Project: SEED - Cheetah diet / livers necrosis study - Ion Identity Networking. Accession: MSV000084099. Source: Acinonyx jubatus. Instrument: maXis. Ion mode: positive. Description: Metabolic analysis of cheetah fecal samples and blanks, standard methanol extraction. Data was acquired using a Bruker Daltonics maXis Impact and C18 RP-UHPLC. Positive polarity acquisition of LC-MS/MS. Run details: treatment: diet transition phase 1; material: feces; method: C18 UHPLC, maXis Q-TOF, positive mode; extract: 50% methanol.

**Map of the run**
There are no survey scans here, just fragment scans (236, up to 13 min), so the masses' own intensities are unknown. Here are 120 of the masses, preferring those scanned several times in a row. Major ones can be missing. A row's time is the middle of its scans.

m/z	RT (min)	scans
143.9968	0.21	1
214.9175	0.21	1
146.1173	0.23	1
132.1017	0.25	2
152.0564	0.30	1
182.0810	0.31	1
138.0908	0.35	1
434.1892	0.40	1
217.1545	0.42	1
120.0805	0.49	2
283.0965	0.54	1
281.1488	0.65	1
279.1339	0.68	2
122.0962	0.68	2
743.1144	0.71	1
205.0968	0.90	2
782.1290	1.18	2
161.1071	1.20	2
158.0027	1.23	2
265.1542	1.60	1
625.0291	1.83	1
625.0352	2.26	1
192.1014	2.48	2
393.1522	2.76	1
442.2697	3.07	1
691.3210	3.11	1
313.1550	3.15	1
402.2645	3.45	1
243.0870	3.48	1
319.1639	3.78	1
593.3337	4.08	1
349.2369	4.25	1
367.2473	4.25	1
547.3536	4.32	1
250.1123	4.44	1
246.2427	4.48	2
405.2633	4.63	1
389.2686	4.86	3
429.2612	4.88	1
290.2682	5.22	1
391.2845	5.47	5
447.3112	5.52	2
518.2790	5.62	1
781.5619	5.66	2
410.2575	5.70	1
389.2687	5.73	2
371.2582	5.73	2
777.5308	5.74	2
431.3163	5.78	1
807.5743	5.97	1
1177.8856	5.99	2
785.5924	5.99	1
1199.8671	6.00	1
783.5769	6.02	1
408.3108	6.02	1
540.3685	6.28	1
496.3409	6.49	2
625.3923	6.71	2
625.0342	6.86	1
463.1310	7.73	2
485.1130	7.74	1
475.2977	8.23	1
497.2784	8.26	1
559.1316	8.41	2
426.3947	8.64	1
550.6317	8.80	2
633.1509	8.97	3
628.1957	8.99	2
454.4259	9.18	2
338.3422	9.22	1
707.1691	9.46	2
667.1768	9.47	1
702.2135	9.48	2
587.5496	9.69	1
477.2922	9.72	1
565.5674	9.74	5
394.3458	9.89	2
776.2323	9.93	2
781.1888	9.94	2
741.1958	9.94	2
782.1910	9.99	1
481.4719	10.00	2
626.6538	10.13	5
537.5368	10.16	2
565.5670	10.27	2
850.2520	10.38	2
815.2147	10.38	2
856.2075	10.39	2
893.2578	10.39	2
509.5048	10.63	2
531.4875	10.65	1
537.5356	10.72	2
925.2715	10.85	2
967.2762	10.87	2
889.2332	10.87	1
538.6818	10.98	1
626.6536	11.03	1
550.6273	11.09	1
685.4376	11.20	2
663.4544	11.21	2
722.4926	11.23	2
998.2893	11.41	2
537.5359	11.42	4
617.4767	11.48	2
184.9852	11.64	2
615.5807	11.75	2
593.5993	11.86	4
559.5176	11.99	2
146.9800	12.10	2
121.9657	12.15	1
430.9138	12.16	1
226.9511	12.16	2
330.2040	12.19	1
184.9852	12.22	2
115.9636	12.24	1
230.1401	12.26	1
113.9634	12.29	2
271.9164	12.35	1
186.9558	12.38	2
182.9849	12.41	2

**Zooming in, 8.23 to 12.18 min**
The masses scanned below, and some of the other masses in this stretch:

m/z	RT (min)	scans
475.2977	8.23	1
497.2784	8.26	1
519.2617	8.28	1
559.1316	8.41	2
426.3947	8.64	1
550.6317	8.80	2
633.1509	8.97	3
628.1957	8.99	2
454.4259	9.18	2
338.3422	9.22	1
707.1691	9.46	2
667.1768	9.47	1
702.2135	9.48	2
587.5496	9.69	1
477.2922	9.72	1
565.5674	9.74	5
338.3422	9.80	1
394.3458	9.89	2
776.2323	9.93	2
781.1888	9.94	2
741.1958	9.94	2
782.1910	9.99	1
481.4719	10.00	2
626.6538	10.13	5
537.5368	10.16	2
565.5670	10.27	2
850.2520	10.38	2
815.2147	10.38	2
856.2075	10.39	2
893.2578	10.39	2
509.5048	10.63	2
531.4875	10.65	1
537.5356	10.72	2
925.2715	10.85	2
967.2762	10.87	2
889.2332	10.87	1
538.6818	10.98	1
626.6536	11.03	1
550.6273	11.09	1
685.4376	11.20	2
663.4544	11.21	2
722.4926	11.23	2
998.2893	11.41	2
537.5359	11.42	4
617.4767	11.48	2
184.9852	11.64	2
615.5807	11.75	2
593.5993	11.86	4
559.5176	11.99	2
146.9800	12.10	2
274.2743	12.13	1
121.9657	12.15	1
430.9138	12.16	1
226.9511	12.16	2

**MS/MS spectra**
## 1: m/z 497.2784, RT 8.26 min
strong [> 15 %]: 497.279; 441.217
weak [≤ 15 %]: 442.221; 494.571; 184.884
Tentatively bis(2,4-ditert-butylphenyl) hydrogen phosphate, CC(C)(C)c1ccc(OP(=O)(O)Oc2ccc(C(C)(C)C)cc2C(C)(C)C)c(C(C)(C)C)c1 (C28H43O4P, [M+Na]+). (p = 0.52). Likely class: Organic phosphoric acids and derivatives. Another ion of the same compound would help confirm this.
Assigned peaks: 441.217 C24H35NaO4P+; 497.279 C28H43NaO4P+ (precursor)

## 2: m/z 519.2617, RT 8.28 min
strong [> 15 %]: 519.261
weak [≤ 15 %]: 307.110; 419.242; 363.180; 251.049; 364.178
Appears at about the same time as scan 1, and together they fit one molecule, C28H43O4P, as [M+Na]+ there and [M+2Na-H]+ here. From this scan alone: Likely formula C32H36N2O3 ([M+Na]+, ion C32H36N2NaO3+). Another ion of the same compound would help confirm this. (p = 0.71).
Assigned peaks: 307.110 C21H16NaO+; 363.180 C21H26NNaO3+•; 519.261 C32H36N2NaO3+ (precursor)

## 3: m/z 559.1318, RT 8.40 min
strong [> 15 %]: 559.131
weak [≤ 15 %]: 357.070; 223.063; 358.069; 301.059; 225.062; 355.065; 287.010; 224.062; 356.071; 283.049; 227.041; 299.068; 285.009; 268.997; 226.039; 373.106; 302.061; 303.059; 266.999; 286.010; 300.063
Likely siloxane background ion. This scan alone may not settle the call. (p = 0.93)

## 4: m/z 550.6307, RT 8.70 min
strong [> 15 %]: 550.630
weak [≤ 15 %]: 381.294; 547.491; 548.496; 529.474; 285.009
Likely siloxane background ion. This scan alone may not settle the call. (p = 0.93)

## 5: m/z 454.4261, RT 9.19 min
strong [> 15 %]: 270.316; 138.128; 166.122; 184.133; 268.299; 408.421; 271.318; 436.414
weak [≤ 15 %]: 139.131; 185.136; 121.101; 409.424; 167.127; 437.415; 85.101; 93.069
[M+H]+ of C28H55NO3; a weak lead is 10-(octadecylamino)-10-oxodecanoic acid, CCCCCCCCCCCCCCCCCCNC(=O)CCCCCCCCC(=O)O or something close to it. (p = 0.69). Likely class: Fatty Acyls.
Assigned peaks: 85.101 C6H13+; 93.069 C7H9+; 121.101 C9H13+; 138.128 C9H16N+; 166.122 C10H16NO+; 184.133 C10H18NO2+; 268.299 C18H38N+; 270.316 C18H40N+; 436.414 C28H54NO2+

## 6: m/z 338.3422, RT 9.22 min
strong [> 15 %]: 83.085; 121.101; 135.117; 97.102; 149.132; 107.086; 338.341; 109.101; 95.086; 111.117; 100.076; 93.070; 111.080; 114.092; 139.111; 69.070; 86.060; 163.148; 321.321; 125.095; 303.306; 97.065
Likely formula C22H43NO ([M+H]+, ion C22H44NO+). (p = 0.96). Likely class: Fatty Acyls.
Assigned peaks: 69.070 C5H9+; 83.085 C6H11+; 86.060 C4H8NO+; 93.070 C7H9+; 95.086 C7H11+; 97.065 C6H9O+; 97.102 C7H13+; 100.076 C5H10NO+; 107.086 C8H11+; 109.101 C8H13+; 111.080 C7H11O+; 111.117 C8H15+; 114.092 C6H12NO+; 121.101 C9H13+; 135.117 C10H15+; 139.111 C9H15O+; 149.132 C11H17+; 163.148 C12H19+; 338.341 C22H44NO+ (precursor)

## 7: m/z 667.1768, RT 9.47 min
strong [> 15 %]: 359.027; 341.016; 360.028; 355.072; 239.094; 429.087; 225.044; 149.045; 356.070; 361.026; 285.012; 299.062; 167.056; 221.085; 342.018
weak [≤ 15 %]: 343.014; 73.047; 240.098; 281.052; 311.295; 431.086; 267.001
By mass alone: 167.056 C6H7N4O2+.

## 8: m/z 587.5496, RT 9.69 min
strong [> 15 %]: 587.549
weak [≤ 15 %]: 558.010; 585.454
Ion formula C36H72N2NaO2+; adduct and structure open. Another ion of the same compound would help confirm this.

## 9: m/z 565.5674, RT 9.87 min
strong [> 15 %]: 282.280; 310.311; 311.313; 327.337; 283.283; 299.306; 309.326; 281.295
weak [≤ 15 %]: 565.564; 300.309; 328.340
Likely N-[2-(hexadecanoylamino)ethyl]octadecanamide, CCCCCCCCCCCCCCCCCC(=O)NCCNC(=O)CCCCCCCCCCCCCCC or a close isomer (C36H72N2O2, [M+H]+). (p = 0.73). Likely class: Fatty Acyls.
Assigned peaks: 281.295 C18H37N2+; 282.280 C18H36NO+; 299.306 C18H39N2O+; 309.326 C20H41N2+; 310.311 C20H40NO+; 327.337 C20H43N2O+; 565.564 C36H73N2O2+ (precursor)

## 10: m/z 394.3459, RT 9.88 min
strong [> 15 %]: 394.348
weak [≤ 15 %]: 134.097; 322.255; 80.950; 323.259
Tentatively DODPA, CC(C)(C)CC(C)(C)c1ccc(Nc2ccc(C(C)(C)CC(C)(C)C)cc2)cc1 (C28H43N, [M+H]+). (p = 0.52). Likely class: Benzene and substituted derivatives. This scan alone may not settle the call.
Assigned peaks: 134.097 C9H12N+; 394.348 C28H44N+ (precursor)
Structure candidates for C28H43N [M+H]+, most likely first: DODPA, CC(C)(C)CC(C)(C)c1ccc(Nc2ccc(C(C)(C)CC(C)(C)C)cc2)cc1 (0.52); CCCCCC(C)(C)c1ccc(Nc2ccc(C(C)(C)CCCCC)cc2)cc1 (0.04); something else (0.44)

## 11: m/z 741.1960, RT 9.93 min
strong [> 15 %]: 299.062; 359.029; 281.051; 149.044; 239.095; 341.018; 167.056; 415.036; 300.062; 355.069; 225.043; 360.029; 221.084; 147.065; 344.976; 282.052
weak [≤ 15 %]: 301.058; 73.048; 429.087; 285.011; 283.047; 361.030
By mass alone: 167.056 C6H7N4O2+, 149.044 C5H9O5+, 147.065 C6H11O4+.

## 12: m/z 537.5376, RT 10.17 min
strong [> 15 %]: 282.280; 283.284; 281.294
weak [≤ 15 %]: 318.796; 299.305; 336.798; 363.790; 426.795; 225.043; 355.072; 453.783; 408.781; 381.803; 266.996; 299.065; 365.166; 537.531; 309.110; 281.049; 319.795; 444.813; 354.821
[M+H]+ of C34H68N2O2; a weak lead is N-[2-(hexadecanoylamino)ethyl]hexadecanamide, CCCCCCCCCCCCCCCC(=O)NCCNC(=O)CCCCCCCCCCCCCCC or something close to it. (p = 0.66). Likely class: Fatty Acyls.
Assigned peaks: 281.294 C18H37N2+; 282.280 C18H36NO+; 299.305 C18H39N2O+; 537.531 C34H69N2O2+ (precursor)

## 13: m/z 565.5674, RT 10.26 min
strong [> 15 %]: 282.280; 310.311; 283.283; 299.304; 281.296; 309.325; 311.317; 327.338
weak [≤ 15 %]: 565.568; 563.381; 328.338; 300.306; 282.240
Likely N-[2-(hexadecanoylamino)ethyl]octadecanamide, CCCCCCCCCCCCCCCCCC(=O)NCCNC(=O)CCCCCCCCCCCCCCC or a close isomer (C36H72N2O2, [M+H]+). (p = 0.73). Likely class: Fatty Acyls.
Assigned peaks: 281.296 C18H37N2+; 282.280 C18H36NO+; 299.304 C18H39N2O+; 309.325 C20H41N2+; 310.311 C20H40NO+; 327.338 C20H43N2O+; 565.568 C36H73N2O2+ (precursor)

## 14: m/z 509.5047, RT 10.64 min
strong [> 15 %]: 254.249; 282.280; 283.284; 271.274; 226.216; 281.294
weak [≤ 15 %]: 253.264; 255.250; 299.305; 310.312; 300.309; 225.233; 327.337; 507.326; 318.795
Ion formula C32H65N2O2+; adduct and structure open. (p = 0.99). Likely class: Fatty Acyls.
Assigned peaks: 226.216 C14H28NO+; 253.264 C16H33N2+; 271.274 C16H35N2O+; 281.294 C18H37N2+; 282.280 C18H36NO+; 299.305 C18H39N2O+

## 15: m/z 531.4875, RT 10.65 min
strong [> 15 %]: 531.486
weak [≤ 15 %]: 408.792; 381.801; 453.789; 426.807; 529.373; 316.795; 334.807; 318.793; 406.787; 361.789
Ion formula C32H64N2NaO2+; adduct and structure open. Another ion of the same compound would help confirm this.

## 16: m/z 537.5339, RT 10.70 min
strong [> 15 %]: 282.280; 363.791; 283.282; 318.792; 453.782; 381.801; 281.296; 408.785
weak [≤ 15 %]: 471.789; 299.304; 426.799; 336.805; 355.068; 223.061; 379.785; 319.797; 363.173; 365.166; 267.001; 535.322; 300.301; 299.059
Ion formula C34H69N2O2+; adduct and structure open. Much of the strong signal is not assigned to this ion.

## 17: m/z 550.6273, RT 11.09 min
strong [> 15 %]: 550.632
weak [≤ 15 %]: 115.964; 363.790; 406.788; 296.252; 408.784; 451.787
Likely inorganic or metal-containing ion. (p = 0.65)

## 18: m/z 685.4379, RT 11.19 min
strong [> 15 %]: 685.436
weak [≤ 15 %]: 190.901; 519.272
Ion formula C42H63NaO4P+; adduct and structure open. Another ion of the same compound would help confirm this.

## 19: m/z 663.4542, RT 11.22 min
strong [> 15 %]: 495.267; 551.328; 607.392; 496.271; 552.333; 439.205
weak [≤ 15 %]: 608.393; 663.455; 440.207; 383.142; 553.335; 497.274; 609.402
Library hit: Tris(2,4-di-tert-butylphenyl)phosphate; C42H63O4P; [M+H]+; CC(C)(C)c1ccc(OP(=O)(Oc2ccc(C(C)(C)C)cc2C(C)(C)C)Oc2ccc(C(C)(C)C)cc2C(C)(C)C)c(C(C)(C)C)c1. Belongs to Organic acids and derivatives / Organic phosphoric acids and derivatives.
Assigned peaks: 495.267 C30H40O4P+; 551.328 C34H48O4P+; 607.392 C38H56O4P+; 663.455 C42H64O4P+ (precursor)

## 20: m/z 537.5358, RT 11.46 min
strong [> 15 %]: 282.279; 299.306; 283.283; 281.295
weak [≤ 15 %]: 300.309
[M+H]+ of C34H68N2O2; a weak lead is N-[2-(hexadecanoylamino)ethyl]hexadecanamide, CCCCCCCCCCCCCCCC(=O)NCCNC(=O)CCCCCCCCCCCCCCC or something close to it. (p = 0.68). Likely class: Fatty Acyls.
Assigned peaks: 281.295 C18H37N2+; 282.279 C18H36NO+; 299.306 C18H39N2O+

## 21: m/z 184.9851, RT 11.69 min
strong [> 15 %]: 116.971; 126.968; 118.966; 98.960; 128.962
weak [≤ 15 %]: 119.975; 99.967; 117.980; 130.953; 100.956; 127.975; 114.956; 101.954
Likely inorganic or metal-containing ion. (p = 0.80)

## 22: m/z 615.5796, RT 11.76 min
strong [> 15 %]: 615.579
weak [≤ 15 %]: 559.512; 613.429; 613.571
Likely inorganic or metal-containing ion. This scan alone may not settle the call. (p = 0.78)

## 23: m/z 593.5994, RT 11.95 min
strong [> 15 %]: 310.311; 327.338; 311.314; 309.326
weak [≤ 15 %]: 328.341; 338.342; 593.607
Ion formula C38H77N2O2+; adduct and structure open.

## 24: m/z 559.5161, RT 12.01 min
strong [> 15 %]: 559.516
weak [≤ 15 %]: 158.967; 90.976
Likely inorganic or metal-containing ion. This scan alone may not settle the call. (p = 0.78)

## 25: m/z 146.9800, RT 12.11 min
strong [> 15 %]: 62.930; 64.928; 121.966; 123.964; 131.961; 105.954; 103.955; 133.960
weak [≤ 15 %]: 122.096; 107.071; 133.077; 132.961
Likely inorganic or metal-containing ion. (p = 0.80)

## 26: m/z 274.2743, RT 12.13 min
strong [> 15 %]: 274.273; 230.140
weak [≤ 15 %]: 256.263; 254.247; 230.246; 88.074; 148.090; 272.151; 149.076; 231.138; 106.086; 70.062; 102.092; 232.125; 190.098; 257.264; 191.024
Ion formula C16H36NO2+; adduct and structure open. This scan alone may not settle the call.

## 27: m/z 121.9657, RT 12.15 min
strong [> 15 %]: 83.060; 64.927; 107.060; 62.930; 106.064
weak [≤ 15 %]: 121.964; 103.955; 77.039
Likely inorganic or metal-containing ion. (p = 0.80)

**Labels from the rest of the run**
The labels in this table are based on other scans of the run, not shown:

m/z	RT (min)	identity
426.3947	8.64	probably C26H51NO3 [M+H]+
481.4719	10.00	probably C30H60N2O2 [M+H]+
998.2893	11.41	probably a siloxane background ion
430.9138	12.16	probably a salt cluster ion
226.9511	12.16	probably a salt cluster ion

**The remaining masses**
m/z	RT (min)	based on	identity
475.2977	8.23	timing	probably [M+H]+ of the molecule that gives 497.2784 (C28H43O4P), usually a lab contaminant
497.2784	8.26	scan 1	tentatively bis(2,4-ditert-butylphenyl) hydrogen phosphate, C28H43O4P [M+Na]+, usually a lab contaminant
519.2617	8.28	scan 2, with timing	probably C32H36N2O3 [M+Na]+, though it may just be [M+2Na-H]+ of the molecule that gives 497.2784 (C28H43O4P), usually a lab contaminant
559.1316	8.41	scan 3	probably a siloxane background ion
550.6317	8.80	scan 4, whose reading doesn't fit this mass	not assigned
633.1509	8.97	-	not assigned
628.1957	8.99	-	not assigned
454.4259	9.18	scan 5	tentatively 10-(octadecylamino)-10-oxodecanoic acid or an isomer, C28H55NO3 [M+H]+, usually a lab contaminant
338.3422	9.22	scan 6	probably C22H43NO [M+H]+
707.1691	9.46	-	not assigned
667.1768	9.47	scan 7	not assigned
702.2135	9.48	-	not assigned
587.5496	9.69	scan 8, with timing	probably [M+Na]+ of the molecule that gives 565.5674 (likely N-[2-(hexadecanoylamino)ethyl]octadecanamide or an isomer), usually a lab contaminant
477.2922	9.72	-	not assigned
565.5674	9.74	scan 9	likely N-[2-(hexadecanoylamino)ethyl]octadecanamide or an isomer, C36H72N2O2 [M+H]+, usually a lab contaminant
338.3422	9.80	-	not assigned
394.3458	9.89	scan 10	tentatively DODPA, C28H43N [M+H]+, usually a lab contaminant
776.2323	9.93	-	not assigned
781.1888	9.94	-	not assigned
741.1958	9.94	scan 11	not assigned
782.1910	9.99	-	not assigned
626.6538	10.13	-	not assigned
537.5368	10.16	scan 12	tentatively N-[2-(hexadecanoylamino)ethyl]hexadecanamide or an isomer, C34H68N2O2 [M+H]+, usually a lab contaminant
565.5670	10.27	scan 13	likely N-[2-(hexadecanoylamino)ethyl]octadecanamide or an isomer, C36H72N2O2 [M+H]+, usually a lab contaminant
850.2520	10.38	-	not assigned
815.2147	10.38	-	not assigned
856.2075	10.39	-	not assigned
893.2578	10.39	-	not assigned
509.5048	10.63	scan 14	C32H65N2O2+
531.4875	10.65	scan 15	probably C32H64N2NaO2+
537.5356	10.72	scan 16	probably C34H69N2O2+ (the spectrum may be mixed)
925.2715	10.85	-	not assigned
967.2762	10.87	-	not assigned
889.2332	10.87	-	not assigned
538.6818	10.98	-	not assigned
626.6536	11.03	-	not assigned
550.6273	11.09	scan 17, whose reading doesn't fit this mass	not assigned
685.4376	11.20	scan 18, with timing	probably [M+Na]+ of the molecule that gives 663.4544 (putatively Tris(2,4-di-tert-butylphenyl)phosphate), usually a lab contaminant
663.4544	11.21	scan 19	putatively Tris(2,4-di-tert-butylphenyl)phosphate, C42H63O4P [M+H]+, usually a lab contaminant
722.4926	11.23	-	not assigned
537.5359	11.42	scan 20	tentatively N-[2-(hexadecanoylamino)ethyl]hexadecanamide or an isomer, C34H68N2O2 [M+H]+, usually a lab contaminant
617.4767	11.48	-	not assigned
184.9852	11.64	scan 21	probably an inorganic or metal-containing ion
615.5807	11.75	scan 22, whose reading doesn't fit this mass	not assigned
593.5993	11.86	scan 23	probably C38H77N2O2+
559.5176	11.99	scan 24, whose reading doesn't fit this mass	not assigned
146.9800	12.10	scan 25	probably an inorganic or metal-containing ion
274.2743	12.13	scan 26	probably C16H36NO2+
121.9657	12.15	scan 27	probably an inorganic or metal-containing ion

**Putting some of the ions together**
- At 8.26 min, 2 masses probably come from one molecule, tentatively bis(2,4-ditert-butylphenyl) hydrogen phosphate (C28H43O4P), usually a lab contaminant: 497.2784 [M+Na]+ and 475.2977 [M+H]+.
- At 9.74 min, 2 masses probably come from one molecule, likely N-[2-(hexadecanoylamino)ethyl]octadecanamide or an isomer (C36H72N2O2), usually a lab contaminant: 565.5674 [M+H]+ and 587.5496 [M+Na]+.
- At 11.21 min, 2 masses probably come from one molecule, putatively Tris(2,4-di-tert-butylphenyl)phosphate (C42H63O4P), usually a lab contaminant: 663.4544 [M+H]+ and 685.4376 [M+Na]+.